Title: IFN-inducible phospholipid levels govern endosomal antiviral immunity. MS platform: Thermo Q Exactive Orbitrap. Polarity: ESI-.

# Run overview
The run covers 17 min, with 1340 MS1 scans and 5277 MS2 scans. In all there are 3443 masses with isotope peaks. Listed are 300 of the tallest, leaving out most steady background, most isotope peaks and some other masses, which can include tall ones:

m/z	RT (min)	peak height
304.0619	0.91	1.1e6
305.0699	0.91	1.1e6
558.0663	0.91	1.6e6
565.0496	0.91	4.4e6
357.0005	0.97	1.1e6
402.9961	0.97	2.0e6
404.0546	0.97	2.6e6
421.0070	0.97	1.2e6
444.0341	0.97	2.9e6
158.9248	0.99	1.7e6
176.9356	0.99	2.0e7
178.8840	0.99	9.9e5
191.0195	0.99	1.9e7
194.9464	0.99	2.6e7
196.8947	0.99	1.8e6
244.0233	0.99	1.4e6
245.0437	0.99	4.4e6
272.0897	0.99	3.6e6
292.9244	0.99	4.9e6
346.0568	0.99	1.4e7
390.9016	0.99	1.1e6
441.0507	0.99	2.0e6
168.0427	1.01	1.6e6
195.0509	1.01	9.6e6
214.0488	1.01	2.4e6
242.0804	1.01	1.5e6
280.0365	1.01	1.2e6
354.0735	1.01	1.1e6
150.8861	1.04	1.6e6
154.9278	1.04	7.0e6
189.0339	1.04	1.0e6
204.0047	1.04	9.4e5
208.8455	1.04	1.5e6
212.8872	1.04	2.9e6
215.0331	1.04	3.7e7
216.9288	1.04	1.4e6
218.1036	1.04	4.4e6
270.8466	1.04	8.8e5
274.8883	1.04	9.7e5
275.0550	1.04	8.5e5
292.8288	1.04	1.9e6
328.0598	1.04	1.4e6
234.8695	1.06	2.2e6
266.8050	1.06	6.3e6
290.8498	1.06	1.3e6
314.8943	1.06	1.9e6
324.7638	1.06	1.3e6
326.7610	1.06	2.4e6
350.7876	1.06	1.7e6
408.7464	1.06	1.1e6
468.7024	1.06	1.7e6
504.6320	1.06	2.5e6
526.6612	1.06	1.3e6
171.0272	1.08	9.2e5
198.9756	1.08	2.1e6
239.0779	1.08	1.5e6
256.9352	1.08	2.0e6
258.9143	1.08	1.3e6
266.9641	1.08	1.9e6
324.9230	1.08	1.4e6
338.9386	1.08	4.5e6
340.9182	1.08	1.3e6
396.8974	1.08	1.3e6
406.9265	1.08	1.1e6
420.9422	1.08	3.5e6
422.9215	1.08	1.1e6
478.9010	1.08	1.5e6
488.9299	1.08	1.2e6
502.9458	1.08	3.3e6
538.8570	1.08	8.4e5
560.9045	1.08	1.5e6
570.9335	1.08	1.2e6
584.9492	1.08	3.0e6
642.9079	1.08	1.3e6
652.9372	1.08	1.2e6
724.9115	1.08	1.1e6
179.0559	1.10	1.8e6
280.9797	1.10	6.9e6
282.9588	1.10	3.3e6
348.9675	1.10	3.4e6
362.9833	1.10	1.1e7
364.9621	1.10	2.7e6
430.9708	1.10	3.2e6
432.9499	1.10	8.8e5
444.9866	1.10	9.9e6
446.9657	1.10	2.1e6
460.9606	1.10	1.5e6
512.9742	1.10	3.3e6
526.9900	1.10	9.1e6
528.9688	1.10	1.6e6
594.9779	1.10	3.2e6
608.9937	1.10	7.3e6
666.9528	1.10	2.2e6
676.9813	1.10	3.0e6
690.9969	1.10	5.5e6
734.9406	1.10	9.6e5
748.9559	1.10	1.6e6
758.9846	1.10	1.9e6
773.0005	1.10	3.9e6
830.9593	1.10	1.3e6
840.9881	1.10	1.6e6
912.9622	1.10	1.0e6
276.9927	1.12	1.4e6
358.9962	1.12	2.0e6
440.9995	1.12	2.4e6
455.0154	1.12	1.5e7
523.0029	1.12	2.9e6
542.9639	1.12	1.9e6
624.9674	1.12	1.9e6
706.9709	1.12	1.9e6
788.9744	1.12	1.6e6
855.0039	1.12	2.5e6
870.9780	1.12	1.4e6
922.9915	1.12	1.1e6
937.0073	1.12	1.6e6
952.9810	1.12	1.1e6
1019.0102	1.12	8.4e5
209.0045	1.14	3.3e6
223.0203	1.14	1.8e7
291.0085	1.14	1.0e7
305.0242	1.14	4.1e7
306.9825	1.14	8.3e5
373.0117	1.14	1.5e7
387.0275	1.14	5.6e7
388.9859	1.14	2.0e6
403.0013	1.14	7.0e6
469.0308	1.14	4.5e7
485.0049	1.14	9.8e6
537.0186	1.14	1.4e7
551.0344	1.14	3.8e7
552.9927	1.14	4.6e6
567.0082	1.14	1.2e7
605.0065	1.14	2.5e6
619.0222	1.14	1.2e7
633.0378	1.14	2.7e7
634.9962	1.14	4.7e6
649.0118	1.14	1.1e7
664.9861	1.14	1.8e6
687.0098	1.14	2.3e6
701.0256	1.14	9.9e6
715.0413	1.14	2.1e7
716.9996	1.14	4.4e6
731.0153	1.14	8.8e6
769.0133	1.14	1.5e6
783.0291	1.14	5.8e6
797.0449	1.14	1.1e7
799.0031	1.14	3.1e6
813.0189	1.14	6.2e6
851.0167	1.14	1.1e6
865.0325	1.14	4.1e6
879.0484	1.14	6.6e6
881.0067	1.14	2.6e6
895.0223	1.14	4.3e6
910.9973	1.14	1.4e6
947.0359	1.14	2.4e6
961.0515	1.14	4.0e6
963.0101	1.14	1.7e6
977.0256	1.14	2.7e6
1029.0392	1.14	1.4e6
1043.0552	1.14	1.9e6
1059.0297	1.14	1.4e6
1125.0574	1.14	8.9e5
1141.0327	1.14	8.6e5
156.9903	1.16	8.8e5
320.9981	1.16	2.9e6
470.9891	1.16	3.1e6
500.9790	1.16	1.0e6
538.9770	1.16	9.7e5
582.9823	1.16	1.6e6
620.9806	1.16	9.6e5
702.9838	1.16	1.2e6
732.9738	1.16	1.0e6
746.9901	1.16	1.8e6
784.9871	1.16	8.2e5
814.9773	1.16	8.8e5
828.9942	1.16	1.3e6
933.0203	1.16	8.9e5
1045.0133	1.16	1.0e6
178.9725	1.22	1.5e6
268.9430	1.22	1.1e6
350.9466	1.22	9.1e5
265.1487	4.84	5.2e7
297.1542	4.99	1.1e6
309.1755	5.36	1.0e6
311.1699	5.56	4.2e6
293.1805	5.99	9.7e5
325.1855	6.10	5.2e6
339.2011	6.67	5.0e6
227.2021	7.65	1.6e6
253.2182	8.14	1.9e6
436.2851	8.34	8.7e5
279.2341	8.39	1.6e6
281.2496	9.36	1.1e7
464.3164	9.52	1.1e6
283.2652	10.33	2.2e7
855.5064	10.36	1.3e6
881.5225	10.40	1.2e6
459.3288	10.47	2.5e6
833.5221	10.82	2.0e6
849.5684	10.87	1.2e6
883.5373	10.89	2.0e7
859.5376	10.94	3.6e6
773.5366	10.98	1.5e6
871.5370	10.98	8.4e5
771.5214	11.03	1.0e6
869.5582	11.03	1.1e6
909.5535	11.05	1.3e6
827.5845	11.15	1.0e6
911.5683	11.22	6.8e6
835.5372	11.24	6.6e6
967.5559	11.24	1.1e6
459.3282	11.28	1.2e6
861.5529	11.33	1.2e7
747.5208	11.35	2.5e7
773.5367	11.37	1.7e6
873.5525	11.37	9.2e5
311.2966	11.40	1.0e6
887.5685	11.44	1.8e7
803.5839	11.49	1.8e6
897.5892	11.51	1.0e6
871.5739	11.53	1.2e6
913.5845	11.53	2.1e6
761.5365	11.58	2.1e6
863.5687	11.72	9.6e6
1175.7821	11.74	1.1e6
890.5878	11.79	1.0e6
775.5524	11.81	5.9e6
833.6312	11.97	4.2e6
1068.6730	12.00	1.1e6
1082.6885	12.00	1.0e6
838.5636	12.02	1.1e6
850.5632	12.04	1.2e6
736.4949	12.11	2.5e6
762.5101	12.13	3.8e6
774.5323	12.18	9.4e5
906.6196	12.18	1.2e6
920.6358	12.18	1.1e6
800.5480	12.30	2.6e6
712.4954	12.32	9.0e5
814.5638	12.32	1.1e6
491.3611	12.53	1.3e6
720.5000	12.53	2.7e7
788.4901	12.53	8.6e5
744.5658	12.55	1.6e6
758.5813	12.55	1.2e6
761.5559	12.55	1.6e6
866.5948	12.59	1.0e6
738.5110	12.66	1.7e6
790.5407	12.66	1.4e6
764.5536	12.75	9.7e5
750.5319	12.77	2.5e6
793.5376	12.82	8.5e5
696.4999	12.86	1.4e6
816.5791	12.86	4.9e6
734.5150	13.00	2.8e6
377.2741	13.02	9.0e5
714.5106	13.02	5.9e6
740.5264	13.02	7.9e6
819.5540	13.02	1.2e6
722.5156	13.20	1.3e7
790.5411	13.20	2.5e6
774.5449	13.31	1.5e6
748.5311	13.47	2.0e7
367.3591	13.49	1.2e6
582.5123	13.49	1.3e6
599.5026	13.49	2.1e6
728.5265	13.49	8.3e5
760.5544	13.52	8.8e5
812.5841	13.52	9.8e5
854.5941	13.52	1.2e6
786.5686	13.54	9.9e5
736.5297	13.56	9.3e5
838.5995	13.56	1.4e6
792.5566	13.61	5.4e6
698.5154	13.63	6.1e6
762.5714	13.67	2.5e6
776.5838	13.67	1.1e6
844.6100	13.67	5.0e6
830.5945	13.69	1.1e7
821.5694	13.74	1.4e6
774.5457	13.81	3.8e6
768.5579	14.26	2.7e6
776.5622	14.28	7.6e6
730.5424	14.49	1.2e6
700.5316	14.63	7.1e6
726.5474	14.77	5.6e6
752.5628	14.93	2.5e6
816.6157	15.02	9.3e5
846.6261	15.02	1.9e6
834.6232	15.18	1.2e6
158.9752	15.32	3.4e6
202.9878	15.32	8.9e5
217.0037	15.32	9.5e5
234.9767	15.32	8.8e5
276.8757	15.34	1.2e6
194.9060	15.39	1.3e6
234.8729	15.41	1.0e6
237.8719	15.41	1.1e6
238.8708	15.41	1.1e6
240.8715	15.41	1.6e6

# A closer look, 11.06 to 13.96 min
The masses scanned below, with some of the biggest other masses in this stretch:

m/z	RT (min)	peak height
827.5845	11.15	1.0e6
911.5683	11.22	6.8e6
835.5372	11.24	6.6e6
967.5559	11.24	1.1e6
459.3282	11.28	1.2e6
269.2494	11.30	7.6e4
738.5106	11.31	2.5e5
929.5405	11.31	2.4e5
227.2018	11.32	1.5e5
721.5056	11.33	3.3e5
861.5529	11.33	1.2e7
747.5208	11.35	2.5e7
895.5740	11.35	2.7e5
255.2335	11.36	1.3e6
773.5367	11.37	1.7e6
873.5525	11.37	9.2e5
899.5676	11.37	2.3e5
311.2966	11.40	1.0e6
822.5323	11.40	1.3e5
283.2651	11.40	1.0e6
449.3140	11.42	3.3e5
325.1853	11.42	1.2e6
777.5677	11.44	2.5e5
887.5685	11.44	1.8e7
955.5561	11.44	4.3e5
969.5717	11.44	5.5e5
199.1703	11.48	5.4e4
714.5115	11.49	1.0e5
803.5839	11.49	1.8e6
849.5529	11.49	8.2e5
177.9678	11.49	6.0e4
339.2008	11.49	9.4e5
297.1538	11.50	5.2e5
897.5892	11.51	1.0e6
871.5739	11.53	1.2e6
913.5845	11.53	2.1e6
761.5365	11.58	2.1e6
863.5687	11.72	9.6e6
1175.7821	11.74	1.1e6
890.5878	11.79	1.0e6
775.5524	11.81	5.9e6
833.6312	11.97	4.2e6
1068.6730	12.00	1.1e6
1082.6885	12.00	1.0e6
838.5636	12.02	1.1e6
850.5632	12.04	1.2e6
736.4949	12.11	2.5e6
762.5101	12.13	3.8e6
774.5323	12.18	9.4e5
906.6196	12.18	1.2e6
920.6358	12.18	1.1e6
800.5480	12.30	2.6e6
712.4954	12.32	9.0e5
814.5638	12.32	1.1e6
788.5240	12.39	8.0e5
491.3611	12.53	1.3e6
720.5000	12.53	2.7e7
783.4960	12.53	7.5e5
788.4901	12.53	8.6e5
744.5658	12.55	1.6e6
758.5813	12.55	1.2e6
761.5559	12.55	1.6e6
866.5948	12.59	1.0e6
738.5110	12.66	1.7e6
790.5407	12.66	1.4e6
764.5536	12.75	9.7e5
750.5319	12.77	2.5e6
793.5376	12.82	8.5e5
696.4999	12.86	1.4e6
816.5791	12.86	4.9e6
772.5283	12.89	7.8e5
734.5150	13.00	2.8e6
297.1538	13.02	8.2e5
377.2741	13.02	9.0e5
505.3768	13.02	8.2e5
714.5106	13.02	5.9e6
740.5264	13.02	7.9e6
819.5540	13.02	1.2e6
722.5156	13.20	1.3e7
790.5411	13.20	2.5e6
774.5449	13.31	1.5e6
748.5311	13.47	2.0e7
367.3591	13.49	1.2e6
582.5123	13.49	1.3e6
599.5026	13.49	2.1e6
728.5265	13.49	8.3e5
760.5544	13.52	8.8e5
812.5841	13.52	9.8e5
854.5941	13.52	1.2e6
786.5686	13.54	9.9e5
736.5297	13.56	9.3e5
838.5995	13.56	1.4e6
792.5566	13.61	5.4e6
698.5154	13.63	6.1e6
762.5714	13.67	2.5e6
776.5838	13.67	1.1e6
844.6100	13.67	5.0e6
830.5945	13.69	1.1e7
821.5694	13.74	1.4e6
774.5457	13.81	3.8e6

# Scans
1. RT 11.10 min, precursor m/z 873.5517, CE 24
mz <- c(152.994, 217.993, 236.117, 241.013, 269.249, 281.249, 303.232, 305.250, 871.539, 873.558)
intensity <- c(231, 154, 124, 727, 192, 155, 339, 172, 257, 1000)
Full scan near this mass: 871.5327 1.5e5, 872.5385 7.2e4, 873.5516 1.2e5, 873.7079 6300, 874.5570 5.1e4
Fragments are those of a phosphatidylinositol. Mass fits PI 17:0_20:3, C46H83O13P, as [M-H]-. Double-bond positions are not determined.
Annotated peaks:
241.013 = C6H10O8P-
269.249 = C17H33O2-
281.249 = C18H33O2-
873.558 = C46H82O13P- (precursor)

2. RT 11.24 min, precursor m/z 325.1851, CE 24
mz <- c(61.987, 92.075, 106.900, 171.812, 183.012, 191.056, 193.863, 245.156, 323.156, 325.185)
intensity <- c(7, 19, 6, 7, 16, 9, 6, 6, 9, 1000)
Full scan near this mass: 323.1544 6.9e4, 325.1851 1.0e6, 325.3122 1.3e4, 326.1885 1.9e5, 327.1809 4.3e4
Ion formula probably C18H29O3S-.

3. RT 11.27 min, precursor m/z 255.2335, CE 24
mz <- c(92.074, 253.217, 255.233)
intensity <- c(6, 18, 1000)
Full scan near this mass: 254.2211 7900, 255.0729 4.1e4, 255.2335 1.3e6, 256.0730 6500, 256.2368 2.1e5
Ion formula probably C16H31O2-. May be an in-source fragment.

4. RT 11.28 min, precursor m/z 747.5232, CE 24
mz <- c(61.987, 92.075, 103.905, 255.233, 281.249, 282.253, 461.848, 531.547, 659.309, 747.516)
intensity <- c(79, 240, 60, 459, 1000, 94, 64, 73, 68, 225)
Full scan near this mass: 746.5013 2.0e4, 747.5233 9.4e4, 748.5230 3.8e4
Ion formula probably C40H76O10P-.
Annotated peaks:
255.233 = C16H31O2-
281.249 = C18H33O2-
747.516 = C40H76O10P- (precursor)

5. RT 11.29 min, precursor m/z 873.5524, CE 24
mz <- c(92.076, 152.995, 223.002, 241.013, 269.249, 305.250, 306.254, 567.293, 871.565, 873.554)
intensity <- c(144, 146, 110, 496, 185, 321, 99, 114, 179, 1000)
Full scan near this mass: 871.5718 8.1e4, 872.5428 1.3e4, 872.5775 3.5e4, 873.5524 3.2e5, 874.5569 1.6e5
The fragments point to phosphatidylinositol: PI 17:0_20:3, C46H83O13P, [M-H]-. Double-bond positions are not determined.
Annotated peaks:
152.995 = C3H6O5P-
223.002 = C6H8O7P-
241.013 = C6H10O8P-
269.249 = C17H33O2-
305.250 = C20H33O2-
873.554 = C46H82O13P- (precursor)

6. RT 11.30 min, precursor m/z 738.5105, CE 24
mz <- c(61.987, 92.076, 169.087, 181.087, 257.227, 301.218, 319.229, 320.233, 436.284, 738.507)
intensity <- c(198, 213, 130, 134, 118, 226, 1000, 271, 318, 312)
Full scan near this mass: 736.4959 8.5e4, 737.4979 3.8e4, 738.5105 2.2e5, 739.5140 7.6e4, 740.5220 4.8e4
Ion formula C41H73NO8P-; adduct and structure open. Confidence 1.00. Class: Glycerophospholipids.
Annotated peaks:
169.087 = C9H13O3-
181.087 = C10H13O3-
257.227 = C19H29-
301.218 = C20H29O2-
319.229 = C20H31O3-
436.284 = C21H43NO6P-
738.507 = C41H73NO8P- (precursor)

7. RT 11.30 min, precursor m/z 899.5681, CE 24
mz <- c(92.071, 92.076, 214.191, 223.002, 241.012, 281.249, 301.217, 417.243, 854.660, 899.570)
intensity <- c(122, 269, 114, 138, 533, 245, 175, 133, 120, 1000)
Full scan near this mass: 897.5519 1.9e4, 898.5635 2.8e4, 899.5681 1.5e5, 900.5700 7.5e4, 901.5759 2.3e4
C48H84O13P-; most likely C48H85O13P as [M-H]-. No structure assigned. Confidence 0.78.
Annotated peaks:
223.002 = C6H8O7P-
241.012 = C6H10O8P-
281.249 = C18H33O2-
301.217 = C20H29O2-
899.570 = C48H84O13P- (precursor)

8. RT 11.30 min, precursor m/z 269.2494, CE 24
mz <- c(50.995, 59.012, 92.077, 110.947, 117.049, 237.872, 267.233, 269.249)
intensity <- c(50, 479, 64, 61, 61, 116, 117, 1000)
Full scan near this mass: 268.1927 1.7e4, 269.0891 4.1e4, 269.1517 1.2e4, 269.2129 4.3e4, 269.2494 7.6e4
Ion formula C17H33O2-; adduct and structure open. May be an in-source fragment. The spectrum may be mixed.

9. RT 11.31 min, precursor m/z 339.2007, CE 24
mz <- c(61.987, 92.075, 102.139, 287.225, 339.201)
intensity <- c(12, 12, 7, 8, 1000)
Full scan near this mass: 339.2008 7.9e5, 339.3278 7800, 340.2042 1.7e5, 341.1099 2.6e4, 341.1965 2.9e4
Ion formula probably C19H31O3S-. A better scan would help confirm this.

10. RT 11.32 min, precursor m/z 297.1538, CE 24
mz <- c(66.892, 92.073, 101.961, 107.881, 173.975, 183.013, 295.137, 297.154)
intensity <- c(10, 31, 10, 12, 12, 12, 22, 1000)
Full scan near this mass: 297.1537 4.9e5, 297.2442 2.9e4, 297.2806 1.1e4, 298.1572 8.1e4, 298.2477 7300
Ion formula C16H25O3S-; adduct and structure open. A better scan would help confirm this.

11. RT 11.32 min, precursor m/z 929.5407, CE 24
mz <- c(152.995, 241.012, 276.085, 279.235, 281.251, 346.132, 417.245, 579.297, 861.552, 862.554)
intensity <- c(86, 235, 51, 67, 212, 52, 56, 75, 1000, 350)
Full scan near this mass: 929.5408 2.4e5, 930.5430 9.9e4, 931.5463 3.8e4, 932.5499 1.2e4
Ion formula C46H83NaO15P-; adduct and structure open. Confidence 0.95. Class: Glycerophospholipids. This ion alone may not settle the call.
Annotated peaks:
417.245 = C28H33O3-
861.552 = C45H82O13P- loss of CHNaO2

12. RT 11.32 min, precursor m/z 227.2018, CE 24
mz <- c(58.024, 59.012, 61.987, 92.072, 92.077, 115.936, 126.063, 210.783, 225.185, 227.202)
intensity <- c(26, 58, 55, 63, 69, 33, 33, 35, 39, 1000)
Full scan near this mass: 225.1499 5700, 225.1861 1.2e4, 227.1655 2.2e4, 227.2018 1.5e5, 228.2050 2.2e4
Ion formula probably C14H27O2-. May be an in-source fragment.

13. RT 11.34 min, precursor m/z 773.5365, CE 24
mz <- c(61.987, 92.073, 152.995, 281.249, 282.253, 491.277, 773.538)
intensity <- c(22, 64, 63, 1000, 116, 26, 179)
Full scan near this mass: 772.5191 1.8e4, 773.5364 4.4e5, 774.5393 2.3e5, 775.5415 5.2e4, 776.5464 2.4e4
The fragments point to phosphatidylglycerol (or its isomer BMP): PG 18:1_18:1, C42H79O10P, [M-H]-.
Annotated peaks:
281.249 = C18H33O2-
773.538 = C42H78O10P- (precursor)

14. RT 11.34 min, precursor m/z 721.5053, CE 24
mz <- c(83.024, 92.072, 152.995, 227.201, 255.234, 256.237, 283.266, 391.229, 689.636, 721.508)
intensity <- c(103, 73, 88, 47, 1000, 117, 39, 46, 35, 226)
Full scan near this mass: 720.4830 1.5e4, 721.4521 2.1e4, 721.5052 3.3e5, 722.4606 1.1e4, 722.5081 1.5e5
PG 16:0_16:0, C38H75O10P, [M-H]-; phosphatidylglycerol (or its isomer BMP) by its class-specific fragments.
Annotated peaks:
227.201 = C14H27O2-
255.234 = C16H31O2-
391.229 = C26H31O3-
721.508 = C38H74O10P- (precursor)

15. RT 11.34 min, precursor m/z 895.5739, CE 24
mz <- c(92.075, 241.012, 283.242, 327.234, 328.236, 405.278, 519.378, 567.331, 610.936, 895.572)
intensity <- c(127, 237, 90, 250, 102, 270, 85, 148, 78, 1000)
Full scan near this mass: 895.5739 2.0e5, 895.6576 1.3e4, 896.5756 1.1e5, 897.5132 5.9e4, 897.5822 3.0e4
C49H84O12P-; most likely C49H85O12P as [M-H]-. No structure assigned. Confidence 0.96.
Annotated peaks:
241.012 = C6H10O8P-
327.234 = C22H31O2-
405.278 = C21H42O5P-
567.331 = C27H52O10P-
895.572 = C49H84O12P- (precursor)

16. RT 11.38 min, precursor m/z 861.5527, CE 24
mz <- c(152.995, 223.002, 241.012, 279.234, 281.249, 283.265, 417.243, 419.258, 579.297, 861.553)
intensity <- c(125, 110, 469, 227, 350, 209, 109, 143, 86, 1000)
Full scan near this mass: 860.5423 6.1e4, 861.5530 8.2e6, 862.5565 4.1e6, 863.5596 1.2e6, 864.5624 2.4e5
Lipid: PI 36:2 (C45H83O13P, [M-H]-).
Annotated peaks:
152.995 = C3H6O5P-
223.002 = C6H8O7P-
241.012 = C6H10O8P-
279.234 = C18H31O2-
281.249 = C18H33O2-
283.265 = C18H35O2-
417.243 = C21H38O6P-
419.258 = C21H40O6P-
861.553 = C45H82O13P- (precursor)

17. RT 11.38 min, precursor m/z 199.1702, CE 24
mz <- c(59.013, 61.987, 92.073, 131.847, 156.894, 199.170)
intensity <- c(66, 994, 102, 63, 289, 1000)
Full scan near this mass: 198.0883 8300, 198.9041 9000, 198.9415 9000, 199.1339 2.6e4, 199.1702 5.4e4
Reads as inorganic or metal-containing ion. Confidence 0.80. The spectrum may be mixed.

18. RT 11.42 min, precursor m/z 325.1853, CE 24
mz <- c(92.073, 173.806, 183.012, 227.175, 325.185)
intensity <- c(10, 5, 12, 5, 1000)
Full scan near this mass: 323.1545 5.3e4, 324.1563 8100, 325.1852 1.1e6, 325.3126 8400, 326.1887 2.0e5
Ion formula C18H29O3S-; adduct and structure open. A better scan would help confirm this.

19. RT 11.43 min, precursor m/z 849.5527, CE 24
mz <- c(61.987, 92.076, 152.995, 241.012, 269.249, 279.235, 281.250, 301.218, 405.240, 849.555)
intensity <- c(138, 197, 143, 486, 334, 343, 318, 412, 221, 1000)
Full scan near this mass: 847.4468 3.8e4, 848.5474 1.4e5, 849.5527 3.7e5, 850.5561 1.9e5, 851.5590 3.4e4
[M-H]- of PI 17:0_18:1, C44H83O13P (rule-based lipid annotation).
Annotated peaks:
152.995 = C3H6O5P-
241.012 = C6H10O8P-
269.249 = C17H33O2-
281.250 = C18H33O2-
301.218 = C20H29O2-
849.555 = C44H82O13P- (precursor)

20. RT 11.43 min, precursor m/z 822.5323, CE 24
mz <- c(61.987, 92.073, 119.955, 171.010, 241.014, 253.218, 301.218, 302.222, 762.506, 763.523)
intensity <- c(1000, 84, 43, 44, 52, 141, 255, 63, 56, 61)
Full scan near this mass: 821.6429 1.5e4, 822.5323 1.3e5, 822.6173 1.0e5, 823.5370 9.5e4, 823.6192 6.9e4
[M+HCOO]- of PC 16:1_20:5, C44H76NO8P (rule-based lipid annotation).
Annotated peaks:
92.073 = C3H10NO2-
253.218 = C16H29O2-
301.218 = C20H29O2-

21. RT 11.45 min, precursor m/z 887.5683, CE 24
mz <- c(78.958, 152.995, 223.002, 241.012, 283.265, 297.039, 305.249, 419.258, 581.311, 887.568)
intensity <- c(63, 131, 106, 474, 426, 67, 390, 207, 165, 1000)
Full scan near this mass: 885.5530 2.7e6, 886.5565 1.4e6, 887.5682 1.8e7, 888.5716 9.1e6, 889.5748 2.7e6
PI 18:0_20:3, C47H85O13P, [M-H]-; phosphatidylinositol by its class-specific fragments.
Annotated peaks:
223.002 = C6H8O7P-
241.012 = C6H10O8P-
283.265 = C18H35O2-
297.039 = C9H14O9P-
305.249 = C20H33O2-
419.258 = C21H40O6P-
581.311 = C27H50O11P-
887.568 = C47H84O13P- (precursor)

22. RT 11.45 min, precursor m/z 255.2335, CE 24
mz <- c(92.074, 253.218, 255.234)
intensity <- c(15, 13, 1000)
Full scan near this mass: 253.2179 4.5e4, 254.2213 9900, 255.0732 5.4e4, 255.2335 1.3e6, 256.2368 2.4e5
Ion formula probably C16H31O2-. May be an in-source fragment.

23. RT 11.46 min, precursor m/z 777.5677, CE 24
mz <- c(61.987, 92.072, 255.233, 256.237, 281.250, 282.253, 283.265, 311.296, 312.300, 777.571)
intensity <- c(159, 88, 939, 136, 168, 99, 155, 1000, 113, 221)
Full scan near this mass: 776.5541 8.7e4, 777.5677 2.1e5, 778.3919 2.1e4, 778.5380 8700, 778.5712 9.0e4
Lipid: PG 16:0_20:0 (C42H83O10P, [M-H]-). Branching and the place of the chain on the backbone are not determined.
Annotated peaks:
255.233 = C16H31O2-
281.250 = C18H33O2-
283.265 = C18H35O2-
311.296 = C20H39O2-
777.571 = C42H82O10P- (precursor)

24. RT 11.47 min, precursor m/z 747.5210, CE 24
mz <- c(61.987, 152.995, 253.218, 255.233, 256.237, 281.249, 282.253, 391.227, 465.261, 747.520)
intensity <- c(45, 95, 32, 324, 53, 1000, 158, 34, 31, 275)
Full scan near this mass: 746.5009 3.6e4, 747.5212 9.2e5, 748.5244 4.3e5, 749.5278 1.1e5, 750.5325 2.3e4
[M-H]- of PG 16:0_18:1, C40H77O10P (rule-based lipid annotation).
Annotated peaks:
255.233 = C16H31O2-
281.249 = C18H33O2-
747.520 = C40H76O10P- (precursor)

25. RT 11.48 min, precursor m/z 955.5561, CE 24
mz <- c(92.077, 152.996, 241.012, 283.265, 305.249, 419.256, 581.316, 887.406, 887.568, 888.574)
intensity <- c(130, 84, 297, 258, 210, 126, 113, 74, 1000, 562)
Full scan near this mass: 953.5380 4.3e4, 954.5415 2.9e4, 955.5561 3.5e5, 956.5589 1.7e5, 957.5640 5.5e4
Elutes with scan 21, and the two masses fit one molecule, C47H85O13P, as [M-H]- there and [M-H+HCOONa]- here. Probably PI 38:3, C47H85O13P, as [M-H+HCOONa]-. This ion alone may not settle the call. Confidence 0.87.
Annotated peaks:
283.265 = C18H35O2-
305.249 = C20H33O2-
419.256 = C19H41NaO6P-
887.568 = C47H84O13P- loss of CHNaO2
888.574 = C47H85O13P-•

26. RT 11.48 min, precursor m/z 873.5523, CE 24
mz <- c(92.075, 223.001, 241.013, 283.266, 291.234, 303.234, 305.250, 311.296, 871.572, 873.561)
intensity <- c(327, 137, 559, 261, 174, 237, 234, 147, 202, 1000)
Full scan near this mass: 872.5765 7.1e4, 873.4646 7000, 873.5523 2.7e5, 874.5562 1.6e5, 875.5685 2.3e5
phosphatidylinositol; PI 18:0_19:3; C46H83O13P; [M-H]-.
Annotated peaks:
223.001 = C6H8O7P-
241.013 = C6H10O8P-
283.266 = C18H35O2-
291.234 = C19H31O2-
303.234 = C20H31O2-
311.296 = C20H39O2-
873.561 = C46H82O13P- (precursor)

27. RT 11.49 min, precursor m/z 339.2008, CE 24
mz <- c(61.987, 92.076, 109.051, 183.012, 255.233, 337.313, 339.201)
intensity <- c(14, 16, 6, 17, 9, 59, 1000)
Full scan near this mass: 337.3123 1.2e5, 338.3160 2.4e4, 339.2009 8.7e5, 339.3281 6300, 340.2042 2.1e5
Ion formula probably C19H31O3S-. A better scan would help confirm this.

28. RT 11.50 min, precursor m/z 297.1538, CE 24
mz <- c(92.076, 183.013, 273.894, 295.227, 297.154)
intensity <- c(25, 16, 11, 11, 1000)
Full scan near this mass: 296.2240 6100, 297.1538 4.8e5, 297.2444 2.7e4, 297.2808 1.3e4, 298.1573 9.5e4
Ion formula C16H25O3S-; adduct and structure open. A better scan would help confirm this.

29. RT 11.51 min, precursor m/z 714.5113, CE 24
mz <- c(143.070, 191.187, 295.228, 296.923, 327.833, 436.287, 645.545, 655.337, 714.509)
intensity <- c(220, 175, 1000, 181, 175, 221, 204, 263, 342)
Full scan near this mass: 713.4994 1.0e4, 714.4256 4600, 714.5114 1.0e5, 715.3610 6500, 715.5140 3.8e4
A weak lead: PE 34:2, C39H74NO8P, [M-H]-.

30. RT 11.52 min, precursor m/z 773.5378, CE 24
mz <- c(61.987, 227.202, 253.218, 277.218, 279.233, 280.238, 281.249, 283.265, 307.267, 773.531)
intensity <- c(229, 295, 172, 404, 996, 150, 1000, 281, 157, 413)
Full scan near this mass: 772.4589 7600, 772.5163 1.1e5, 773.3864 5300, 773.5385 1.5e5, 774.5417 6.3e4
Ion formula probably C42H78O10P-. Confidence 0.87. Class: Glycerophospholipids.
Annotated peaks:
227.202 = C14H27O2-
253.218 = C16H29O2-
277.218 = C18H29O2-
279.233 = C18H31O2-
281.249 = C18H33O2-
283.265 = C18H35O2-
773.531 = C42H78O10P- (precursor)

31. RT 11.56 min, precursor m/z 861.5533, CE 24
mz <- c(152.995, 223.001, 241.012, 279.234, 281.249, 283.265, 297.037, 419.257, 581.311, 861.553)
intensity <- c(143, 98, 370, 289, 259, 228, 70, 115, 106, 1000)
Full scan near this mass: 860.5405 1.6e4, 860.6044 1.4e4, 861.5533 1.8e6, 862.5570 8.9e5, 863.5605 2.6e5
phosphatidylinositol; PI 36:2; C45H83O13P; [M-H]-. Only the total of carbons and double bonds is known.
Annotated peaks:
223.001 = C6H8O7P-
241.012 = C6H10O8P-
279.234 = C18H31O2-
281.249 = C18H33O2-
283.265 = C18H35O2-
419.257 = C21H40O6P-
581.311 = C27H50O11P-
861.553 = C45H82O13P- (precursor)

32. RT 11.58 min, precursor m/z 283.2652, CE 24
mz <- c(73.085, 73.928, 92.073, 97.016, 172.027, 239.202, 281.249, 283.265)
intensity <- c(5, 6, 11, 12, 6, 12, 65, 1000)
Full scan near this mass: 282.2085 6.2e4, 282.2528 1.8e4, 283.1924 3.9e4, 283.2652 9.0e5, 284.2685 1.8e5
Ion formula C18H35O2-; adduct and structure open. May be an in-source fragment.

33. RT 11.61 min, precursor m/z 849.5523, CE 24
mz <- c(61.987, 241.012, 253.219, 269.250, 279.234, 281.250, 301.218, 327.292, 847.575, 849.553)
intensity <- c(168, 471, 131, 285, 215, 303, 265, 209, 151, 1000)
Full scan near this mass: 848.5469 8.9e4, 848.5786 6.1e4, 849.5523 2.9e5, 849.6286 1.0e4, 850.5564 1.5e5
The fragments point to phosphatidylinositol: PI 17:0_18:1, C44H83O13P, [M-H]-. Double-bond positions are not determined.
Annotated peaks:
241.012 = C6H10O8P-
269.250 = C17H33O2-
279.234 = C18H31O2-
281.250 = C18H33O2-
301.218 = C20H29O2-
327.292 = C20H39O3-
849.553 = C44H82O13P- (precursor)

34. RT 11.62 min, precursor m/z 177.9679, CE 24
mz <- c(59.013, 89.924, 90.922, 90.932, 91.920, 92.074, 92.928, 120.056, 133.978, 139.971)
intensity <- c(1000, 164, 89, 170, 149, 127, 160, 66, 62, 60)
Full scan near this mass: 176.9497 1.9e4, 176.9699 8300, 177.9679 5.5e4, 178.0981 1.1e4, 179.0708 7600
Reads as inorganic or metal-containing ion. Confidence 0.80.

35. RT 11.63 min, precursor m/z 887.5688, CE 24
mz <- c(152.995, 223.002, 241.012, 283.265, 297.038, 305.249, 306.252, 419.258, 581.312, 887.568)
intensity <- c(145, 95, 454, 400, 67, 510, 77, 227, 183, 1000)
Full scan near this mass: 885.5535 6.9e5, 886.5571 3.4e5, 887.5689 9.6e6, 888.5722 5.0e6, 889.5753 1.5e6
Lipid: PI 18:0_20:3 (C47H85O13P, [M-H]-).
Annotated peaks:
223.002 = C6H8O7P-
241.012 = C6H10O8P-
283.265 = C18H35O2-
297.038 = C9H14O9P-
305.249 = C20H33O2-
419.258 = C21H40O6P-
581.312 = C27H50O11P-
887.568 = C47H84O13P- (precursor)

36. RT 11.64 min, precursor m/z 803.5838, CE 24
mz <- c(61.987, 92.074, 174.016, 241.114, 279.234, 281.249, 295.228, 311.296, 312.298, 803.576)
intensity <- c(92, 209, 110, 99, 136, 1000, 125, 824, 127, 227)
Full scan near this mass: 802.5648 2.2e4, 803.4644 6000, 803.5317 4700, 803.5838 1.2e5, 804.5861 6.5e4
C44H84O10P-; most likely C44H85O10P as [M-H]-. No structure assigned. Confidence 0.93. Class: Glycerophospholipids.
Annotated peaks:
279.234 = C18H31O2-
281.249 = C18H33O2-
295.228 = C18H31O3-
311.296 = C20H39O2-
803.576 = C44H84O10P- (precursor)

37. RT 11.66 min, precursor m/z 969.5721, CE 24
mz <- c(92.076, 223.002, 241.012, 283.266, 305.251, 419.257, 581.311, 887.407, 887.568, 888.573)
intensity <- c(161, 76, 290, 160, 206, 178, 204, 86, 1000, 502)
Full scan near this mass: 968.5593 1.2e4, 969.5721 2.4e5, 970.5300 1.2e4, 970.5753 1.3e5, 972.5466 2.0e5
This mass peaks at the same time as that of scan 21, and together they fit one molecule, C47H85O13P, as [M-H]- there and [M-H+CH3COONa]- here. From this scan alone: A weak lead: PI 39:3, C48H87O13P, [M-H+HCOONa]-. This ion alone may not settle the call. Confidence 0.51.
Annotated peaks:
581.311 = C27H50O11P-
887.568 = C47H84O13P- loss of C2H3NaO2

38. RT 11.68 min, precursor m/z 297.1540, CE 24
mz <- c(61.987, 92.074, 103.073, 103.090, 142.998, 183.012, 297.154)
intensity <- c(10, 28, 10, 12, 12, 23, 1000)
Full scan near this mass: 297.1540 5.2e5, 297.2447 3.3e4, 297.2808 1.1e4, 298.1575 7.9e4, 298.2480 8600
Ion formula C16H25O3S-; adduct and structure open. A better scan would help confirm this.

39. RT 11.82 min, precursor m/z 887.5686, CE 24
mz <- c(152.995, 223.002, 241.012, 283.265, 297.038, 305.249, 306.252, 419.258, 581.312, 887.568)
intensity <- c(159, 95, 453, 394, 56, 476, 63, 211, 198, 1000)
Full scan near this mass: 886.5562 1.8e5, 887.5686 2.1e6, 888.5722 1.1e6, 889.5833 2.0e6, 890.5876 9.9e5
PI 18:0_20:3, C47H85O13P, [M-H]-; phosphatidylinositol by its class-specific fragments.
Annotated peaks:
223.002 = C6H8O7P-
241.012 = C6H10O8P-
283.265 = C18H35O2-
297.038 = C9H14O9P-
305.249 = C20H33O2-
419.258 = C21H40O6P-
581.312 = C27H50O11P-
887.568 = C47H84O13P- (precursor)

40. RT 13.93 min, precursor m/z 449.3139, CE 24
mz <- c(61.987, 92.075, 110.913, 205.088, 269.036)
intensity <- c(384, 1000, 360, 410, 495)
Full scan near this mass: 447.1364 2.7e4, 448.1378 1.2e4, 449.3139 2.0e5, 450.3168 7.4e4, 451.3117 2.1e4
Ion formula probably C23H45O8-. May be an in-source fragment. Much of the strong signal is not assigned to this ion.

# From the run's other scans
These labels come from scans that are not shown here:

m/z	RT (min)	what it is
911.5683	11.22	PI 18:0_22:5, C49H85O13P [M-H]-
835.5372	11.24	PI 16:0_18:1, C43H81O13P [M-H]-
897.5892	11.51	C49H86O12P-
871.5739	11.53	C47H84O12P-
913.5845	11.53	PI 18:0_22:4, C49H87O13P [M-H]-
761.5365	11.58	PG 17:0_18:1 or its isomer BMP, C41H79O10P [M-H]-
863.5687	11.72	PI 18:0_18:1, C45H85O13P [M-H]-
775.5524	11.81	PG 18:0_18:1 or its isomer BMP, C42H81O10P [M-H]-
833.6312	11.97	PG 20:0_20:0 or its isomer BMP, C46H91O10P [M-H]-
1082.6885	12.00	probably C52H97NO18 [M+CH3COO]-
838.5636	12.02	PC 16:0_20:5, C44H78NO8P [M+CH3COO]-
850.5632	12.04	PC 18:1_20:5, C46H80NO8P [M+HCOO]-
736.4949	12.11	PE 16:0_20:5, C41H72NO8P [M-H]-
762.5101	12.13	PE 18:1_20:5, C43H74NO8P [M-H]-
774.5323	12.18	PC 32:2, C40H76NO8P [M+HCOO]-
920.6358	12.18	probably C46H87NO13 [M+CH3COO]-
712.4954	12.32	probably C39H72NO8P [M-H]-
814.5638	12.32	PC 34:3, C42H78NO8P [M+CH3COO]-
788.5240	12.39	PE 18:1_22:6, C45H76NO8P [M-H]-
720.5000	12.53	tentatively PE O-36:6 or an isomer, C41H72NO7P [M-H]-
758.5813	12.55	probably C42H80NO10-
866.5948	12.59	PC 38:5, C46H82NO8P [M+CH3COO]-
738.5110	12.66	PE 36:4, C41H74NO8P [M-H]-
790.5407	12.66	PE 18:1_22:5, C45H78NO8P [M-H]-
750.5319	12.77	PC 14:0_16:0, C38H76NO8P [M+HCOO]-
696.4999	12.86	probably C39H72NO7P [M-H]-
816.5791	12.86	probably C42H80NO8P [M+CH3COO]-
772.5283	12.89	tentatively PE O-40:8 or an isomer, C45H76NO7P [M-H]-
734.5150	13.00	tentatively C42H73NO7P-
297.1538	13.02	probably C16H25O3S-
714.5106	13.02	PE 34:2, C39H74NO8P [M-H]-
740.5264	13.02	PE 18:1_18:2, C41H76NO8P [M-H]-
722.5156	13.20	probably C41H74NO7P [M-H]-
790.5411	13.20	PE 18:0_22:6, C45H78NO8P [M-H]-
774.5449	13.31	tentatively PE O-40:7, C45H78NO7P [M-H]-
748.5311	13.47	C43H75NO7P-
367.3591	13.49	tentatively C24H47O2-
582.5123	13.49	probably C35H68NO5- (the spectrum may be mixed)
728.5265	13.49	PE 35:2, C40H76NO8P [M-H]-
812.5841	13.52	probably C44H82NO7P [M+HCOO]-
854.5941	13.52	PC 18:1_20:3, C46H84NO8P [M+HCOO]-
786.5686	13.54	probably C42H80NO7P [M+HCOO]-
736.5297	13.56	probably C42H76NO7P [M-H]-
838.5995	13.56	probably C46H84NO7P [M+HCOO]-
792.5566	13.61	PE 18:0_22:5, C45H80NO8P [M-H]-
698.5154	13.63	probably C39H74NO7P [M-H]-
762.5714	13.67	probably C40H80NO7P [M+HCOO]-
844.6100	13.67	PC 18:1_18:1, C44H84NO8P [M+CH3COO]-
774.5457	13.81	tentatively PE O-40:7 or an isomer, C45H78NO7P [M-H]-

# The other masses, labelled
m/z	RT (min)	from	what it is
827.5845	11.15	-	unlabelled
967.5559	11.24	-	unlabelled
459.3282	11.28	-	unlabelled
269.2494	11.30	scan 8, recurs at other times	probably C17H33O2- (the spectrum may be mixed) (perhaps background, or a peak's tail)
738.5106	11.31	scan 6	C41H73NO8P-
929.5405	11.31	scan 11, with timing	probably [M-H+HCOONa]- of the molecule that gives 861.5529 (PI 36:2)
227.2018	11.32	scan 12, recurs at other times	tentatively C14H27O2- (perhaps background, or a peak's tail)
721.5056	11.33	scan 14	PG 16:0_16:0 or its isomer BMP, C38H75O10P [M-H]-
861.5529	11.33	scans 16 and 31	PI 36:2, C45H83O13P [M-H]-
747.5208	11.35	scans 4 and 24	PG 16:0_18:1 or its isomer BMP, C40H77O10P [M-H]-
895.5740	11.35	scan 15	probably C49H85O12P [M-H]-
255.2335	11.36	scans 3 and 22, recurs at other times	tentatively C16H31O2- (perhaps background, or a peak's tail)
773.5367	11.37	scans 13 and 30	PG 18:1_18:1 or its isomer BMP, C42H79O10P [M-H]-
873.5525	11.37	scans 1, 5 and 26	PI 17:0_20:3, C46H83O13P [M-H]-
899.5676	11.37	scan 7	probably C48H85O13P [M-H]-
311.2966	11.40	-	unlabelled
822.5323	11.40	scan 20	PC 16:1_20:5, C44H76NO8P [M+HCOO]-
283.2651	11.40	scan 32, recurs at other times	probably C18H35O2- (perhaps background, or a peak's tail)
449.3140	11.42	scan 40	tentatively C23H45O8- (the spectrum may be mixed)
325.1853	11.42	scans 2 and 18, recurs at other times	tentatively C18H29O3S- (perhaps background, or a peak's tail)
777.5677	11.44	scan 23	PG 16:0_20:0 or its isomer BMP, C42H83O10P [M-H]-
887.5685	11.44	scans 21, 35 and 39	PI 18:0_20:3, C47H85O13P [M-H]-
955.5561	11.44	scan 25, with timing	probably [M-H+HCOONa]- of the molecule that gives 887.5685 (PI 18:0_20:3)
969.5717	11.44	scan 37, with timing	tentatively PI 39:3, C48H87O13P [M-H+HCOONa]-, though it may just be [M-H+CH3COONa]- of the molecule that gives 887.5685 (PI 18:0_20:3)
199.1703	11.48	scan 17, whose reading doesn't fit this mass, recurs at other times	unlabelled (perhaps background, or a peak's tail)
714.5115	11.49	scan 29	tentatively PE 34:2, C39H74NO8P [M-H]-
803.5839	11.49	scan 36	probably C44H85O10P [M-H]-
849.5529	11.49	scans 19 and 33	PI 17:0_18:1, C44H83O13P [M-H]-
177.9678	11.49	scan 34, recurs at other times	probably an inorganic or metal-containing ion (perhaps background, or a peak's tail)
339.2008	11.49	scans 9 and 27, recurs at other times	tentatively C19H31O3S- (perhaps background, or a peak's tail)
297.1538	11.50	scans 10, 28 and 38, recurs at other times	probably C16H25O3S- (perhaps background, or a peak's tail)
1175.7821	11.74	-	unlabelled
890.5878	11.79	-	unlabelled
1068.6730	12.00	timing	probably [M+HCOO]- of the molecule that gives 1082.6885 (C52H97NO18)
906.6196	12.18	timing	probably [M+HCOO]- of the molecule that gives 920.6358 (C46H87NO13)
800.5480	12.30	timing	probably [M+HCOO]- of the molecule that gives 814.5638 (PC 34:3)
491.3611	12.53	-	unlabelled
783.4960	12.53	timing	probably [M+NO3]- of the molecule that gives 720.5000 (tentatively PE O-36:6 or an isomer)
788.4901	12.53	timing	probably [M-H+HCOONa]- of the molecule that gives 720.5000 (tentatively PE O-36:6 or an isomer)
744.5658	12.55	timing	probably [M+HCOO]- of the molecule that gives 758.5813 (C40H77NO8)
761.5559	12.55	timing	probably [M+NO3]- of the molecule that gives 758.5813 (C40H77NO8)
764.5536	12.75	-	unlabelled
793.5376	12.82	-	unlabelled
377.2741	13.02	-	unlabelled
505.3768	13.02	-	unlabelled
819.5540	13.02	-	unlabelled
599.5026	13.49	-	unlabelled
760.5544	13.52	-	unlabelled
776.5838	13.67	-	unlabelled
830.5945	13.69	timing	probably [M+HCOO]- of the molecule that gives 844.6100 (PC 18:1_18:1)
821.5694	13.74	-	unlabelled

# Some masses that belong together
- At 11.33 min, 2 masses probably come from one molecule, PI 36:2 (C45H83O13P): 861.5529 [M-H]- and 929.5405 [M-H+HCOONa]-.
- At 11.44 min, 2 masses probably come from one molecule, PI 18:0_20:3 (C47H85O13P): 887.5685 [M-H]- and 955.5561 [M-H+HCOONa]-.
- At 12.00 min, 2 masses probably come from one molecule, C52H97NO18: 1082.6885 [M+CH3COO]- and 1068.6730 [M+HCOO]-.
- At 12.18 min, 2 masses probably come from one molecule, C46H87NO13: 920.6358 [M+CH3COO]- and 906.6196 [M+HCOO]-.
- At 12.32 min, 2 masses probably come from one molecule, PC 34:3 (C42H78NO8P): 814.5638 [M+CH3COO]- and 800.5480 [M+HCOO]-.
- At 12.53 min, 3 masses probably come from one molecule, tentatively PE O-36:6 or an isomer (C41H72NO7P): 720.5000 [M-H]-, 783.4960 [M+NO3]- and 788.4901 [M-H+HCOONa]-.
- At 12.55 min, 3 masses probably come from one molecule, C40H77NO8: 758.5813 [M+CH3COO]-, 744.5658 [M+HCOO]- and 761.5559 [M+NO3]-.
- At 13.67 min, 2 masses probably come from one molecule, PC 18:1_18:1 (C44H84NO8P): 844.6100 [M+CH3COO]- and 830.5945 [M+HCOO]-.